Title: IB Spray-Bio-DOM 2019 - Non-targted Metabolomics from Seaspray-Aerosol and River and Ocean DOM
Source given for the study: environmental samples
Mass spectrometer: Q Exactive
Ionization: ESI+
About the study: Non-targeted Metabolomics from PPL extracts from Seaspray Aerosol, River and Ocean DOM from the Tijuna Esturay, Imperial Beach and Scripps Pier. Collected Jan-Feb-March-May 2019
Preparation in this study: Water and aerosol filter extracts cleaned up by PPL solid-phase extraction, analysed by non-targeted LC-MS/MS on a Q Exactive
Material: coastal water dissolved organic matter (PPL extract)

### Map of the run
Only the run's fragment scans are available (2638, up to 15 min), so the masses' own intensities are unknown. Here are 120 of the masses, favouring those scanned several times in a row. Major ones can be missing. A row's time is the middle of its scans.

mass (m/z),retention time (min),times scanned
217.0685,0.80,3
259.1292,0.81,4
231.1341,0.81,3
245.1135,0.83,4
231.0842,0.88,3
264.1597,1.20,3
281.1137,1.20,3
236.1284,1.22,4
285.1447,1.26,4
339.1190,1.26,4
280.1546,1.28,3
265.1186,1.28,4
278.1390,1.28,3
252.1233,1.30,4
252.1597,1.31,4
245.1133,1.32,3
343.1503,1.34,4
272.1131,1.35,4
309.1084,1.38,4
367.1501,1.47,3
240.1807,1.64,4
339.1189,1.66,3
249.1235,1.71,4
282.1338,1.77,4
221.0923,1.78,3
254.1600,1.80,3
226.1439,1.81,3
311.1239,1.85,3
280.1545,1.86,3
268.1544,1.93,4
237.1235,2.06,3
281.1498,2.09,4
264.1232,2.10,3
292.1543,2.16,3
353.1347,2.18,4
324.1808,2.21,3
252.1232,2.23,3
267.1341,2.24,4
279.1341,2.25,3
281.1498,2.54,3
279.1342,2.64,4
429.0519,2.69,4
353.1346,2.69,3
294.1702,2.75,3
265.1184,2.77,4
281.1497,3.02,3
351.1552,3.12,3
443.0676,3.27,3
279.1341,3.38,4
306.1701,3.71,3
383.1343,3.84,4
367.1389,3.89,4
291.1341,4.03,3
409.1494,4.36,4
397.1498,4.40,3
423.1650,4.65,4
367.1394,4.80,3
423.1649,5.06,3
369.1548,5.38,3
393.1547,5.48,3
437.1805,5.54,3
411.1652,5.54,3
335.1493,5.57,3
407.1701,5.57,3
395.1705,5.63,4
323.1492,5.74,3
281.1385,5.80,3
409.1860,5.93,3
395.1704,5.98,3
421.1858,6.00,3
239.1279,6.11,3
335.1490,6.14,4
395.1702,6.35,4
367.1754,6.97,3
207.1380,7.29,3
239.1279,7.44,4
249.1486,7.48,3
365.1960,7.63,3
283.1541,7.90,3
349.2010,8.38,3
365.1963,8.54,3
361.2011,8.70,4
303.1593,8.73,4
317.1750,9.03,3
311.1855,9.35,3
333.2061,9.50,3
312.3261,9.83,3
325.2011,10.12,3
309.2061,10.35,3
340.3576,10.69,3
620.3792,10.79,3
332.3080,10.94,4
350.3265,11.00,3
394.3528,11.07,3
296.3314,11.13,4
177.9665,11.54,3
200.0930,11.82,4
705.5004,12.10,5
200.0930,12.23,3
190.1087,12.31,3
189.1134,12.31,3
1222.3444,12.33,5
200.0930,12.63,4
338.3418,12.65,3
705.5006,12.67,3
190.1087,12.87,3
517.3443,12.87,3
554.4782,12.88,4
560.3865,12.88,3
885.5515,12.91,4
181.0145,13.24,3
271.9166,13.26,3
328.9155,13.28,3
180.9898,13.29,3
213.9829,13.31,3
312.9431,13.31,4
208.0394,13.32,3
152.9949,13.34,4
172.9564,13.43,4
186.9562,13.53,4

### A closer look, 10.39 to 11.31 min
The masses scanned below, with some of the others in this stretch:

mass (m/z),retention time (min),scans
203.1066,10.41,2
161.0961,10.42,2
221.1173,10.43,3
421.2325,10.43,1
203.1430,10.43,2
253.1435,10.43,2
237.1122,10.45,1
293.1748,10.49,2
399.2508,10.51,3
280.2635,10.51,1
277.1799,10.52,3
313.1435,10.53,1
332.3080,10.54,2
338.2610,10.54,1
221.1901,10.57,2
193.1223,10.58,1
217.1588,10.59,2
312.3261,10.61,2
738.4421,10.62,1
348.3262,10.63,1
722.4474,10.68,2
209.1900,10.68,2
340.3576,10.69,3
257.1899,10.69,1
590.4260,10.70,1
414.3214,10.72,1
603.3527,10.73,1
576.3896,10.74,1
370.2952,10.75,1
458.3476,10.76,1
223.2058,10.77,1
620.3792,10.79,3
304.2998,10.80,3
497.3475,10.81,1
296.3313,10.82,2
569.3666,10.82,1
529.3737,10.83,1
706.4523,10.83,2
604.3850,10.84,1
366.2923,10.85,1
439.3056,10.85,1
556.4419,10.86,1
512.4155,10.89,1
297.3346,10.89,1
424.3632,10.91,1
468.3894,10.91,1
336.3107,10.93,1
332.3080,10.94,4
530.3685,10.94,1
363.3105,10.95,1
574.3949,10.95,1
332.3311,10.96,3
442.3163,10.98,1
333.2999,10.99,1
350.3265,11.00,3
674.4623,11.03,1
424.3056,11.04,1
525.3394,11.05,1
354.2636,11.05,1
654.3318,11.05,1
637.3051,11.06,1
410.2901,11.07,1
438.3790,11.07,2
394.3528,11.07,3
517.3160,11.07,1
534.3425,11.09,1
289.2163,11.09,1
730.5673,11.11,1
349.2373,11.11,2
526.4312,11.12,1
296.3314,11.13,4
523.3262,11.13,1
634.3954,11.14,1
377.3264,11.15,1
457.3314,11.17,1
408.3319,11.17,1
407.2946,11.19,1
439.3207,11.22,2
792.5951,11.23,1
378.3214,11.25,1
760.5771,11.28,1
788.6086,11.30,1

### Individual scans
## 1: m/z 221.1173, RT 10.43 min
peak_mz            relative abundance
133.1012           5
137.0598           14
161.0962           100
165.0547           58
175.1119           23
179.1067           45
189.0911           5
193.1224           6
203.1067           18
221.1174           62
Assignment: The ion is C13H17O3+.
Annotated peaks:
- 133.1012 = C10H13+
- 137.0598 = C8H9O2+
- 161.0962 = C11H13O+
- 165.0547 = C9H9O3+
- 175.1119 = C12H15O+
- 179.1067 = C11H15O2+
- 189.0911 = C12H13O2+
- 193.1224 = C12H17O2+
- 203.1067 = C13H15O2+
- 221.1174 = C13H17O3+ (precursor)

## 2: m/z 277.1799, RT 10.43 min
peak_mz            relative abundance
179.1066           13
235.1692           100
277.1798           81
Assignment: The ion is C17H25O3+.
Annotated peaks:
- 179.1066 = C11H15O2+
- 235.1692 = C15H23O2+
- 277.1798 = C17H25O3+ (precursor)

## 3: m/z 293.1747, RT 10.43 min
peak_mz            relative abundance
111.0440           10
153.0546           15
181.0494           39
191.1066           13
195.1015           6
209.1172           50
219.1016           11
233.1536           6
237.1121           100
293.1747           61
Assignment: The ion is C17H25O4+.
Annotated peaks:
- 111.0440 = C6H7O2+
- 153.0546 = C8H9O3+
- 181.0494 = C9H9O4+
- 191.1066 = C12H15O2+
- 195.1015 = C11H15O3+
- 209.1172 = C12H17O3+
- 219.1016 = C13H15O3+
- 233.1536 = C15H21O2+
- 237.1121 = C13H17O4+
- 293.1747 = C17H25O4+ (precursor)

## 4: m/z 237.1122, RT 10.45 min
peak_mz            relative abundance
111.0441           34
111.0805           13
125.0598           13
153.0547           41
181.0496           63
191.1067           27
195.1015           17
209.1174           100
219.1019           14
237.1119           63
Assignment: The ion is C13H17O4+.
Annotated peaks:
- 111.0441 = C6H7O2+
- 111.0805 = C7H11O+
- 125.0598 = C7H9O2+
- 153.0547 = C8H9O3+
- 181.0496 = C9H9O4+
- 191.1067 = C12H15O2+
- 195.1015 = C11H15O3+
- 209.1174 = C12H17O3+
- 219.1019 = C13H15O3+
- 237.1119 = C13H17O4+ (precursor)

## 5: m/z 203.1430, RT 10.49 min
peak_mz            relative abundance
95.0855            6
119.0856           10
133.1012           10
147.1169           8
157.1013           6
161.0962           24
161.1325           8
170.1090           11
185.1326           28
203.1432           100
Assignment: The ion is C14H19O+.
Annotated peaks:
- 95.0855 = C7H11+
- 119.0856 = C9H11+
- 133.1012 = C10H13+
- 147.1169 = C11H15+
- 157.1013 = C12H13+
- 161.0962 = C11H13O+
- 161.1325 = C12H17+
- 170.1090 = C13H14+•
- 185.1326 = C14H17+
- 203.1432 = C14H19O+ (precursor)

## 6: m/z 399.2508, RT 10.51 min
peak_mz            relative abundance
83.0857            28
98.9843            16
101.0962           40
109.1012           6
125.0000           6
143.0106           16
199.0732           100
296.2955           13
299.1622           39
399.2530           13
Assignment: Level 3: C18H39O7P | [M+H]+ | Tri(butoxyethyl)phosphate or isomer | CCCCOCCOP(=O)(OCCOCCCC)OCCOCCCC.
Annotated peaks:
- 83.0857 = C6H11+
- 98.9843 = H4O4P+
- 101.0962 = C6H13O+
- 125.0000 = C2H6O4P+
- 143.0106 = C2H8O5P+
- 199.0732 = C6H16O5P+
- 299.1622 = C12H28O6P+
- 399.2530 = C18H40O7P+ (precursor)

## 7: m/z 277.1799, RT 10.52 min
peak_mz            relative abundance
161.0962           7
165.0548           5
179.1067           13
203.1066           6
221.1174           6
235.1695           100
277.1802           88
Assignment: The ion is C17H25O3+.
Annotated peaks:
- 161.0962 = C11H13O+
- 165.0548 = C9H9O3+
- 179.1067 = C11H15O2+
- 203.1066 = C13H15O2+
- 221.1174 = C13H17O3+
- 235.1695 = C15H23O2+
- 277.1802 = C17H25O3+ (precursor)

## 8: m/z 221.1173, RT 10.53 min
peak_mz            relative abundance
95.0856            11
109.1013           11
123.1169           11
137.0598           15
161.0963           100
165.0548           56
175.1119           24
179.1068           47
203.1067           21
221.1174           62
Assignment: The ion is C13H17O3+.
Annotated peaks:
- 95.0856 = C7H11+
- 109.1013 = C8H13+
- 123.1169 = C9H15+
- 137.0598 = C8H9O2+
- 161.0963 = C11H13O+
- 165.0548 = C9H9O3+
- 175.1119 = C12H15O+
- 179.1068 = C11H15O2+
- 203.1067 = C13H15O2+
- 221.1174 = C13H17O3+ (precursor)

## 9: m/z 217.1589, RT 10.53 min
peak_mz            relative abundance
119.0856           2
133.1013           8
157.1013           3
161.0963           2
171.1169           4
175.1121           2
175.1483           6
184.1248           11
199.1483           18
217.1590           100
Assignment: The ion is C15H21O+.
Annotated peaks:
- 119.0856 = C9H11+
- 133.1013 = C10H13+
- 157.1013 = C12H13+
- 161.0963 = C11H13O+
- 171.1169 = C13H15+
- 175.1121 = C12H15O+
- 175.1483 = C13H19+
- 184.1248 = C14H16+•
- 199.1483 = C15H19+
- 217.1590 = C15H21O+ (precursor)

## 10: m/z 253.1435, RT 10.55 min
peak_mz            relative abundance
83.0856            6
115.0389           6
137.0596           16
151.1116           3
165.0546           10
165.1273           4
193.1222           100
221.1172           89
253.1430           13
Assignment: The ion is C14H21O4+.
Annotated peaks:
- 83.0856 = C6H11+
- 115.0389 = C5H7O3+
- 137.0596 = C8H9O2+
- 165.0546 = C9H9O3+
- 193.1222 = C12H17O2+
- 221.1172 = C13H17O3+
- 253.1430 = C14H21O4+ (precursor)

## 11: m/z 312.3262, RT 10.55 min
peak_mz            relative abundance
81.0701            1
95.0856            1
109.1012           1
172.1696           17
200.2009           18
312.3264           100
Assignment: The ion is C20H42NO+.
Annotated peaks:
- 95.0856 = C7H11+
- 172.1696 = C10H22NO+
- 200.2009 = C12H26NO+
- 312.3264 = C20H42NO+ (precursor)

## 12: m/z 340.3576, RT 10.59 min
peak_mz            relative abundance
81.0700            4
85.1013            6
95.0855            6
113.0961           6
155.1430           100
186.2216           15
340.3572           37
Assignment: The ion is C22H46NO+.
Annotated peaks:
- 85.1013 = C6H13+
- 95.0855 = C7H11+
- 113.0961 = C7H13O+
- 155.1430 = C10H19O+
- 186.2216 = C12H28N+
- 340.3572 = C22H46NO+ (precursor)

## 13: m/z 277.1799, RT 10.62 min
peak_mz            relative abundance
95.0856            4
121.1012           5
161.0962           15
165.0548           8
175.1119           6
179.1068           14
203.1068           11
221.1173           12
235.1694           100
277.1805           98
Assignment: The ion is C17H25O3+.
Annotated peaks:
- 95.0856 = C7H11+
- 121.1012 = C9H13+
- 161.0962 = C11H13O+
- 165.0548 = C9H9O3+
- 175.1119 = C12H15O+
- 179.1068 = C11H15O2+
- 203.1068 = C13H15O2+
- 221.1173 = C13H17O3+
- 235.1694 = C15H23O2+
- 277.1805 = C17H25O3+ (precursor)

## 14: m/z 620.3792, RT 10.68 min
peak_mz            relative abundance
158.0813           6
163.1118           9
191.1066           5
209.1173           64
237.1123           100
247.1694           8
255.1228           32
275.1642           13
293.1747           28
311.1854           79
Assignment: Ion formula probably C34H54NO9+.
Annotated peaks:
- 158.0813 = C7H12NO3+
- 163.1118 = C11H15O+
- 191.1066 = C12H15O2+
- 209.1173 = C12H17O3+
- 237.1123 = C13H17O4+
- 247.1694 = C16H23O2+
- 255.1228 = C13H19O5+
- 275.1642 = C17H23O3+
- 293.1747 = C17H25O4+
- 311.1854 = C17H27O5+

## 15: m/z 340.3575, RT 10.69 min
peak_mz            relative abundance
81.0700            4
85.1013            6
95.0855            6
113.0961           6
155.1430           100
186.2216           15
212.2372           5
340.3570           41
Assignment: The ion is C22H46NO+.
Annotated peaks:
- 81.0700 = C6H9+
- 85.1013 = C6H13+
- 95.0855 = C7H11+
- 113.0961 = C7H13O+
- 155.1430 = C10H19O+
- 186.2216 = C12H28N+
- 212.2372 = C14H30N+
- 340.3570 = C22H46NO+ (precursor)

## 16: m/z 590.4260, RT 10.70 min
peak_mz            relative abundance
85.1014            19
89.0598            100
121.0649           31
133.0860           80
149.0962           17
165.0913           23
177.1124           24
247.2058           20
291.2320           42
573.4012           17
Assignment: The ion is C31H60NO9+.
Annotated peaks:
- 85.1014 = C6H13+
- 121.0649 = C8H9O+
- 149.0962 = C10H13O+
- 165.0913 = C10H13O2+
- 247.2058 = C17H27O+
- 291.2320 = C19H31O2+
- 573.4012 = C31H57O9+

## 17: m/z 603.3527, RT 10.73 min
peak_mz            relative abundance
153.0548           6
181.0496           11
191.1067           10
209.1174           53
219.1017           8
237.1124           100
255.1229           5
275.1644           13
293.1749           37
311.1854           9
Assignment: Ion formula probably C34H51O9+.
Annotated peaks:
- 153.0548 = C8H9O3+
- 181.0496 = C9H9O4+
- 191.1067 = C12H15O2+
- 209.1174 = C12H17O3+
- 219.1017 = C13H15O3+
- 237.1124 = C13H17O4+
- 255.1229 = C13H19O5+
- 275.1644 = C17H23O3+
- 293.1749 = C17H25O4+
- 311.1854 = C17H27O5+

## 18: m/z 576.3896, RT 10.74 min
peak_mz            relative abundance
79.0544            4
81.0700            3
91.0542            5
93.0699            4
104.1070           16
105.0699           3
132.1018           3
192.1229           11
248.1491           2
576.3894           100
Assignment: The ion is C33H54NO7+.
Annotated peaks:
- 79.0544 = C6H7+
- 81.0700 = C6H9+
- 91.0542 = C7H7+
- 93.0699 = C7H9+
- 104.1070 = C5H14NO+
- 105.0699 = C8H9+
- 132.1018 = C6H14NO2+
- 192.1229 = C8H18NO4+
- 248.1491 = C11H22NO5+
- 576.3894 = C33H54NO7+ (precursor)

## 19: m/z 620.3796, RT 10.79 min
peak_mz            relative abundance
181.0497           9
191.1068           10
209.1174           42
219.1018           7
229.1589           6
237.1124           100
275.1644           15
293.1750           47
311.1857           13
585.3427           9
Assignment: Ion formula probably C34H54NO9+.
Annotated peaks:
- 181.0497 = C9H9O4+
- 191.1068 = C12H15O2+
- 209.1174 = C12H17O3+
- 219.1018 = C13H15O3+
- 229.1589 = C16H21O+
- 237.1124 = C13H17O4+
- 275.1644 = C17H23O3+
- 293.1750 = C17H25O4+
- 311.1857 = C17H27O5+
- 585.3427 = C34H49O8+

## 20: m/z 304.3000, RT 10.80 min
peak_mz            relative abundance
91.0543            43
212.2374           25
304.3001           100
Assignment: The ion is C21H38N+.
Annotated peaks:
- 91.0543 = C7H7+
- 212.2374 = C14H30N+
- 304.3001 = C21H38N+ (precursor)

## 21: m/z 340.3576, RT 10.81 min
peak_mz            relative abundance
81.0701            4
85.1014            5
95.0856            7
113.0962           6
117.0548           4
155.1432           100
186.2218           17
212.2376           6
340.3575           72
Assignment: The ion is C22H46NO+.
Annotated peaks:
- 81.0701 = C6H9+
- 85.1014 = C6H13+
- 95.0856 = C7H11+
- 113.0962 = C7H13O+
- 155.1432 = C10H19O+
- 186.2218 = C12H28N+
- 212.2376 = C14H30N+
- 340.3575 = C22H46NO+ (precursor)

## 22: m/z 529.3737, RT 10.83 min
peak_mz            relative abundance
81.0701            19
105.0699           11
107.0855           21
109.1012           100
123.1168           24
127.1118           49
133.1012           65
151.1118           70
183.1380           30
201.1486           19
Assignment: The ion is C29H53O8+.
Annotated peaks:
- 81.0701 = C6H9+
- 105.0699 = C8H9+
- 107.0855 = C8H11+
- 109.1012 = C8H13+
- 123.1168 = C9H15+
- 127.1118 = C8H15O+
- 133.1012 = C10H13+
- 151.1118 = C10H15O+
- 183.1380 = C11H19O2+
- 201.1486 = C11H21O3+

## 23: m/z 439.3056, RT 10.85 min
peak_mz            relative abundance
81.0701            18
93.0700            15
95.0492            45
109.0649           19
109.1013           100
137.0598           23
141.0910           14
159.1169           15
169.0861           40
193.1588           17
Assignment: The ion is C25H43O6+.
Annotated peaks:
- 81.0701 = C6H9+
- 93.0700 = C7H9+
- 95.0492 = C6H7O+
- 109.0649 = C7H9O+
- 109.1013 = C8H13+
- 137.0598 = C8H9O2+
- 141.0910 = C8H13O2+
- 159.1169 = C12H15+
- 169.0861 = C9H13O3+
- 193.1588 = C13H21O+

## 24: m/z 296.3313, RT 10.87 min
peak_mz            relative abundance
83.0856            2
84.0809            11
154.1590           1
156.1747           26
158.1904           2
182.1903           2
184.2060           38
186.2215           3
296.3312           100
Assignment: The ion is C20H42N+.
Annotated peaks:
- 83.0856 = C6H11+
- 84.0809 = C5H10N+
- 156.1747 = C10H22N+
- 158.1904 = C10H24N+
- 182.1903 = C12H24N+
- 184.2060 = C12H26N+
- 186.2215 = C12H28N+
- 296.3312 = C20H42N+ (precursor)

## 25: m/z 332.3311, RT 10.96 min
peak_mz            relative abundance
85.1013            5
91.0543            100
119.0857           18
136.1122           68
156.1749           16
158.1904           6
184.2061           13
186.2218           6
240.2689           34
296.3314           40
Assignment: The ion is C23H42N+. Likely class: Benzene and substituted derivatives.
Annotated peaks:
- 85.1013 = C6H13+
- 91.0543 = C7H7+
- 119.0857 = C9H11+
- 136.1122 = C9H14N+
- 156.1749 = C10H22N+
- 158.1904 = C10H24N+
- 184.2061 = C12H26N+
- 186.2218 = C12H28N+
- 240.2689 = C16H34N+

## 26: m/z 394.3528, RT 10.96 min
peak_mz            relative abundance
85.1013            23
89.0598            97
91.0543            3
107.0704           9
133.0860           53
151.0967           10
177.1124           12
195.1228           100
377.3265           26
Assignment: Ion C21H48NO5+, likely [M+NH4]+ of C21H44O5; structure open.
Annotated peaks:
- 85.1013 = C6H13+
- 107.0704 = C4H11O3+
- 151.0967 = C6H15O4+
- 195.1228 = C8H19O5+
- 377.3265 = C21H45O5+
Ranked candidates for C21H44O5 [M+NH4]+:
- 2-[2-[2-(2-tridecoxyethoxy)ethoxy]ethoxy]ethanol, CCCCCCCCCCCCCOCCOCCOCCOCCO, p=13%
- 2-[2-[2-(2-tridecan-7-yloxyethoxy)ethoxy]ethoxy]ethanol, CCCCCCC(CCCCCC)OCCOCCOCCOCCO, p=6%
- CCCCCCCCCCCC(C)OCCOCCOCCOCCO (in silico), p=4%
- something else, p=77%

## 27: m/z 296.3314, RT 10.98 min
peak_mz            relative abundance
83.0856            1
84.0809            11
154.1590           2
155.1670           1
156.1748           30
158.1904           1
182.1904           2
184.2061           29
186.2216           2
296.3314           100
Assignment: The ion is C20H42N+.
Annotated peaks:
- 83.0856 = C6H11+
- 84.0809 = C5H10N+
- 154.1590 = C10H20N+
- 156.1748 = C10H22N+
- 182.1904 = C12H24N+
- 184.2061 = C12H26N+
- 186.2216 = C12H28N+
- 296.3314 = C20H42N+ (precursor)

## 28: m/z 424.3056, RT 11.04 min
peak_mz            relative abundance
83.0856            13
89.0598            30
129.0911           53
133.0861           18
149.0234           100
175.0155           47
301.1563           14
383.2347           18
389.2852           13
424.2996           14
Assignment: The ion is C24H42NO5+.
Annotated peaks:
- 83.0856 = C6H11+
- 129.0911 = C7H13O2+
- 149.0234 = C8H5O3+

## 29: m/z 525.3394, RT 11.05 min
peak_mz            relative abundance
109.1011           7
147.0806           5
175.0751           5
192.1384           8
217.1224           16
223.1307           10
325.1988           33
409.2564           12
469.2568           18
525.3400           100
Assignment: Fragments with one fitting formula: 109.1011 C8H13+. No formula scored well. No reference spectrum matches.

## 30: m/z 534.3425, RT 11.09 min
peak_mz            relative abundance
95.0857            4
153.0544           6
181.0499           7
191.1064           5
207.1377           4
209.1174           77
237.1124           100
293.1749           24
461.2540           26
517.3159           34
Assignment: Ion C30H48NO7+, likely [M+NH4]+ of C30H44O7; structure open.
Annotated peaks:
- 153.0544 = C8H9O3+
- 181.0499 = C9H9O4+
- 191.1064 = C12H15O2+
- 209.1174 = C12H17O3+
- 237.1124 = C13H17O4+
- 293.1749 = C17H25O4+
- 461.2540 = C26H37O7+
- 517.3159 = C30H45O7+

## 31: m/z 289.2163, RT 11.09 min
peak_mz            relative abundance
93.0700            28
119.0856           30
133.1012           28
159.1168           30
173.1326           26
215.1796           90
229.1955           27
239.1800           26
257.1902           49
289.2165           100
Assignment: The ion is C19H29O2+.
Annotated peaks:
- 93.0700 = C7H9+
- 119.0856 = C9H11+
- 133.1012 = C10H13+
- 159.1168 = C12H15+
- 173.1326 = C13H17+
- 215.1796 = C16H23+
- 229.1955 = C17H25+
- 239.1800 = C18H23+
- 257.1902 = C18H25O+
- 289.2165 = C19H29O2+ (precursor)

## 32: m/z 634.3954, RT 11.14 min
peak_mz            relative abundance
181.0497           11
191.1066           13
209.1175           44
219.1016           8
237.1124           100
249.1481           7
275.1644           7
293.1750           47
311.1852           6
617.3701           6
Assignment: Ion C35H56NO9+, likely [M+NH4]+ of C35H52O9; structure open.
Annotated peaks:
- 181.0497 = C9H9O4+
- 191.1066 = C12H15O2+
- 209.1175 = C12H17O3+
- 219.1016 = C13H15O3+
- 237.1124 = C13H17O4+
- 249.1481 = C15H21O3+
- 275.1644 = C17H23O3+
- 293.1750 = C17H25O4+
- 311.1852 = C17H27O5+
- 617.3701 = C35H53O9+

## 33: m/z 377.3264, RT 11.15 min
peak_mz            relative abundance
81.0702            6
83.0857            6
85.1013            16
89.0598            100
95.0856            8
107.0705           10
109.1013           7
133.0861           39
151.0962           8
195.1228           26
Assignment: Elutes with scan 26, and the two masses fit one molecule, C21H44O5, as [M+NH4]+ there and [M+H]+ here. Tentatively 2-[2-[2-(2-tridecoxyethoxy)ethoxy]ethoxy]ethanol, CCCCCCCCCCCCCOCCOCCOCCOCCO or a related isomer (C21H44O5, [M+H]+).
Annotated peaks:
- 81.0702 = C6H9+
- 83.0857 = C6H11+
- 85.1013 = C6H13+
- 95.0856 = C7H11+
- 107.0705 = C4H11O3+
- 109.1013 = C8H13+
- 151.0962 = C6H15O4+
- 195.1228 = C8H19O5+

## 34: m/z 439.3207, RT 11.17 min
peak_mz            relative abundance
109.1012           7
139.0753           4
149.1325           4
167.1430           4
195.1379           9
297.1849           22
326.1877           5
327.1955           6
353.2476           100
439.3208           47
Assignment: The ion is C29H43O3+.
Annotated peaks:
- 109.1012 = C8H13+
- 195.1379 = C12H19O2+
- 297.1849 = C20H25O2+
- 327.1955 = C21H27O3+
- 353.2476 = C24H33O2+
- 439.3208 = C29H43O3+ (precursor)

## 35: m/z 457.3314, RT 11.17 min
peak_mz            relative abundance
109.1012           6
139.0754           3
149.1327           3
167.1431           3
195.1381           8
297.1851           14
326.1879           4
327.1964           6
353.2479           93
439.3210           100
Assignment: The ion is C29H45O4+.
Annotated peaks:
- 109.1012 = C8H13+
- 195.1381 = C12H19O2+
- 297.1851 = C20H25O2+
- 327.1964 = C21H27O3+
- 353.2479 = C24H33O2+
- 439.3210 = C29H43O3+

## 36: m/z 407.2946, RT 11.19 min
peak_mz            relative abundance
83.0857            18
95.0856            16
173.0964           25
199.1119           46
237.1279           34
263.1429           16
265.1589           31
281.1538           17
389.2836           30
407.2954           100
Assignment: The ion is C28H39O2+.
Annotated peaks:
- 83.0857 = C6H11+
- 95.0856 = C7H11+
- 173.0964 = C12H13O+
- 199.1119 = C14H15O+
- 237.1279 = C17H17O+
- 263.1429 = C19H19O+
- 265.1589 = C19H21O+
- 281.1538 = C19H21O2+
- 389.2836 = C28H37O+
- 407.2954 = C28H39O2+ (precursor)

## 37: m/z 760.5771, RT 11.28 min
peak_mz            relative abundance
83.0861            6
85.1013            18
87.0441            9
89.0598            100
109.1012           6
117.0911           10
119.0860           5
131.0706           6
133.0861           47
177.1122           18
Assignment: Tentatively CCCCCCCCCCCCCCOCCOCCOCCOCCOCCOCCOCCOCCOCCOCCOCCOCCO or a related isomer (C38H78O13, [M+NH4]+). Likely class: Organooxygen compounds.
Annotated peaks:
- 83.0861 = C6H11+
- 85.1013 = C6H13+
- 87.0441 = C4H7O2+
- 89.0598 = C4H9O2+
- 109.1012 = C8H13+
- 117.0911 = C6H13O2+
- 119.0860 = C9H11+
- 131.0706 = C6H11O3+
- 133.0861 = C6H13O3+
- 177.1122 = C8H17O4+

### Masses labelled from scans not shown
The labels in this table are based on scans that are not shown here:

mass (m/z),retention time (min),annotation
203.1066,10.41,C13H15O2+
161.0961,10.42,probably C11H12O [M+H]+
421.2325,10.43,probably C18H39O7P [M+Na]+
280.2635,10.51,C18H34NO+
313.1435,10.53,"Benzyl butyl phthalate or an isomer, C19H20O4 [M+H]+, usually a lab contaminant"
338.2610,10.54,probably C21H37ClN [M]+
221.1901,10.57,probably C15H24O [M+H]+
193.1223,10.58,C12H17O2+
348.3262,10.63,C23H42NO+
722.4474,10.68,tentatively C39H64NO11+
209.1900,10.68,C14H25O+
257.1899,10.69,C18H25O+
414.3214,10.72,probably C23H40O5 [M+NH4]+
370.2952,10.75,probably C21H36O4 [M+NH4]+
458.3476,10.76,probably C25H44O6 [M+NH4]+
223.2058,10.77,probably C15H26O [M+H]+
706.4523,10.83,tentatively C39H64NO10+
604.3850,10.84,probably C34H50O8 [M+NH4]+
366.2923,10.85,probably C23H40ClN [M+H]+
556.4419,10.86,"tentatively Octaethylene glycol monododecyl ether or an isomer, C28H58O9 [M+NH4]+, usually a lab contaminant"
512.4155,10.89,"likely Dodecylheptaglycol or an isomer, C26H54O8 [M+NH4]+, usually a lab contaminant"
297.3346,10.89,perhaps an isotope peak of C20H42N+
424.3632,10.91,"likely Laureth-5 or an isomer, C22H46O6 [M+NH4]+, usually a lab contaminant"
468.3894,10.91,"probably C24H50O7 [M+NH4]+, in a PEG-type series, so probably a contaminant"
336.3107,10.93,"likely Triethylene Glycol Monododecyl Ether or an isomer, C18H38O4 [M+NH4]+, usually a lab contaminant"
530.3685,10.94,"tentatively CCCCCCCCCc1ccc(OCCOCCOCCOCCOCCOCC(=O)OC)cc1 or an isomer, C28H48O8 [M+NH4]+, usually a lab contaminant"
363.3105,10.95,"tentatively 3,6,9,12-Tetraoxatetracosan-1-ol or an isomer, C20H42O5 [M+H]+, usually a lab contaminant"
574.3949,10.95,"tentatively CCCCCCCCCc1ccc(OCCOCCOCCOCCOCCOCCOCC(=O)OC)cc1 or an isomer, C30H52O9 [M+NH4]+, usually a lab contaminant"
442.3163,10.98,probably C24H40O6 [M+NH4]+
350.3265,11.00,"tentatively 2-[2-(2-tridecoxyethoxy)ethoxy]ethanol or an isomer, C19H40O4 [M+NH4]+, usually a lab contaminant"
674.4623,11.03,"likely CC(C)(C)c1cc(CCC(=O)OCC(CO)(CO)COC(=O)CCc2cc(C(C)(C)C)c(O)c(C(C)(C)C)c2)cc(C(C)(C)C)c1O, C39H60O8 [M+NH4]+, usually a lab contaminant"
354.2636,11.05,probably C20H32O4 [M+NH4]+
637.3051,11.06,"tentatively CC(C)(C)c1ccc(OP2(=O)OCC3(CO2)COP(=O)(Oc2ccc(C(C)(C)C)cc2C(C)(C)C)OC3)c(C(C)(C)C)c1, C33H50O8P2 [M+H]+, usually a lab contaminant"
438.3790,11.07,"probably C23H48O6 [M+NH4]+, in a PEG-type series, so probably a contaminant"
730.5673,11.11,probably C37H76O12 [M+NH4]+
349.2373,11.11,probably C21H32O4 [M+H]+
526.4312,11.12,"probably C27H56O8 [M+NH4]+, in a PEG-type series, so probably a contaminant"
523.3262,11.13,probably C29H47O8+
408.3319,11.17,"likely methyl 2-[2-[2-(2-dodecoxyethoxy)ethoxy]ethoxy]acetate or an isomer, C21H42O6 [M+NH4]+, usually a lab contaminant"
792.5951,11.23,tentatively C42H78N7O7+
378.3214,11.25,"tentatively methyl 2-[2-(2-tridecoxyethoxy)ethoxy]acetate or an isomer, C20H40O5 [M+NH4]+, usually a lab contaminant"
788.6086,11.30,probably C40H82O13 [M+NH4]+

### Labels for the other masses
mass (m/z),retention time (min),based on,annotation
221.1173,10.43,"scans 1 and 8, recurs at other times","C13H17O3+ (perhaps background, or a peak's tail)"
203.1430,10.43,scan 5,C14H19O+
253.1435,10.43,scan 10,C14H21O4+
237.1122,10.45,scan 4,C13H17O4+
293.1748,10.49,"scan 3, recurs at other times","C17H25O4+ (perhaps background, or a peak's tail)"
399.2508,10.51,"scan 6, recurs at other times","tentatively Tri(butoxyethyl)phosphate or an isomer, C18H39O7P [M+H]+, usually a lab contaminant (perhaps background, or a peak's tail)"
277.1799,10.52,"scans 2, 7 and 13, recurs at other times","C17H25O3+ (perhaps background, or a peak's tail)"
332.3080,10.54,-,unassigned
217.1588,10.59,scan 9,C15H21O+
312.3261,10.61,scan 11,C20H42NO+
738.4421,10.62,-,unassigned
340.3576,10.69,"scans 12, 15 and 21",C22H46NO+
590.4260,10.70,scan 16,C31H60NO9+
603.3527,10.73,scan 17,tentatively C34H51O9+
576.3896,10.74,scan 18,C33H54NO7+
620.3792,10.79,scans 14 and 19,tentatively C34H54NO9+
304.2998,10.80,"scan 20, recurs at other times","C21H38N+ (perhaps background, or a peak's tail)"
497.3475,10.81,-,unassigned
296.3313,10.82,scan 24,C20H42N+
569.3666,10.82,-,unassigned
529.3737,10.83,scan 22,C29H53O8+
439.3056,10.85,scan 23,C25H43O6+
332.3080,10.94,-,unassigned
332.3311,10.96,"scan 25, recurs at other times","C23H42N+ (perhaps background, or a peak's tail)"
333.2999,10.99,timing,"probably [M+H]+ of the molecule that gives 350.3265 (tentatively 2-[2-(2-tridecoxyethoxy)ethoxy]ethanol or an isomer), usually a lab contaminant"
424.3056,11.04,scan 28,C24H42NO5+
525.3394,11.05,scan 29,unassigned
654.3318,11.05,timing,"probably [M+NH4]+ of the molecule that gives 637.3051 (C33H50O8P2), usually a lab contaminant"
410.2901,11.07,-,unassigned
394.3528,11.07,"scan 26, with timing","probably [M+NH4]+ of the molecule that gives 377.3264 (C21H44O5), usually a lab contaminant"
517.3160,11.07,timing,probably [M+H]+ of the molecule that gives 534.3425 (C30H44O7)
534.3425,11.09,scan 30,probably C30H44O7 [M+NH4]+
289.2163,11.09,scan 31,C19H29O2+
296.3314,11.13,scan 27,C20H42N+
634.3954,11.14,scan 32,probably C35H52O9 [M+NH4]+
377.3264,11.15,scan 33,"tentatively 2-[2-[2-(2-tridecoxyethoxy)ethoxy]ethoxy]ethanol or an isomer, C21H44O5 [M+H]+, usually a lab contaminant"
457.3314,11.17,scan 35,C29H45O4+
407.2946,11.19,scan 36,C28H39O2+
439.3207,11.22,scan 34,C29H43O3+
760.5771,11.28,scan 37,"tentatively CCCCCCCCCCCCCCOCCOCCOCCOCCOCCOCCOCCOCCOCCOCCOCCOCCO or an isomer, C38H78O13 [M+NH4]+, usually a lab contaminant"

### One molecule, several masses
- At 11.00 min, 2 masses probably come from one molecule, tentatively 2-[2-(2-tridecoxyethoxy)ethoxy]ethanol or an isomer (C19H40O4), usually a lab contaminant: 350.3265 [M+NH4]+ and 333.2999 [M+H]+.
- At 11.06 min, 2 masses probably come from one molecule, tentatively CC(C)(C)c1ccc(OP2(=O)OCC3(CO2)COP(=O)(Oc2ccc(C(C)(C)C)cc2C(C)(C)C)OC3)c(C(C)(C)C)c1 (C33H50O8P2), usually a lab contaminant: 637.3051 [M+H]+ and 654.3318 [M+NH4]+.
- At 11.09 min, 2 masses probably come from one molecule, C30H44O7: 534.3425 [M+NH4]+ and 517.3160 [M+H]+.
- At 11.15 min, 2 masses probably come from one molecule, tentatively 2-[2-[2-(2-tridecoxyethoxy)ethoxy]ethoxy]ethanol or an isomer (C21H44O5), usually a lab contaminant: 377.3264 [M+H]+ and 394.3528 [M+NH4]+.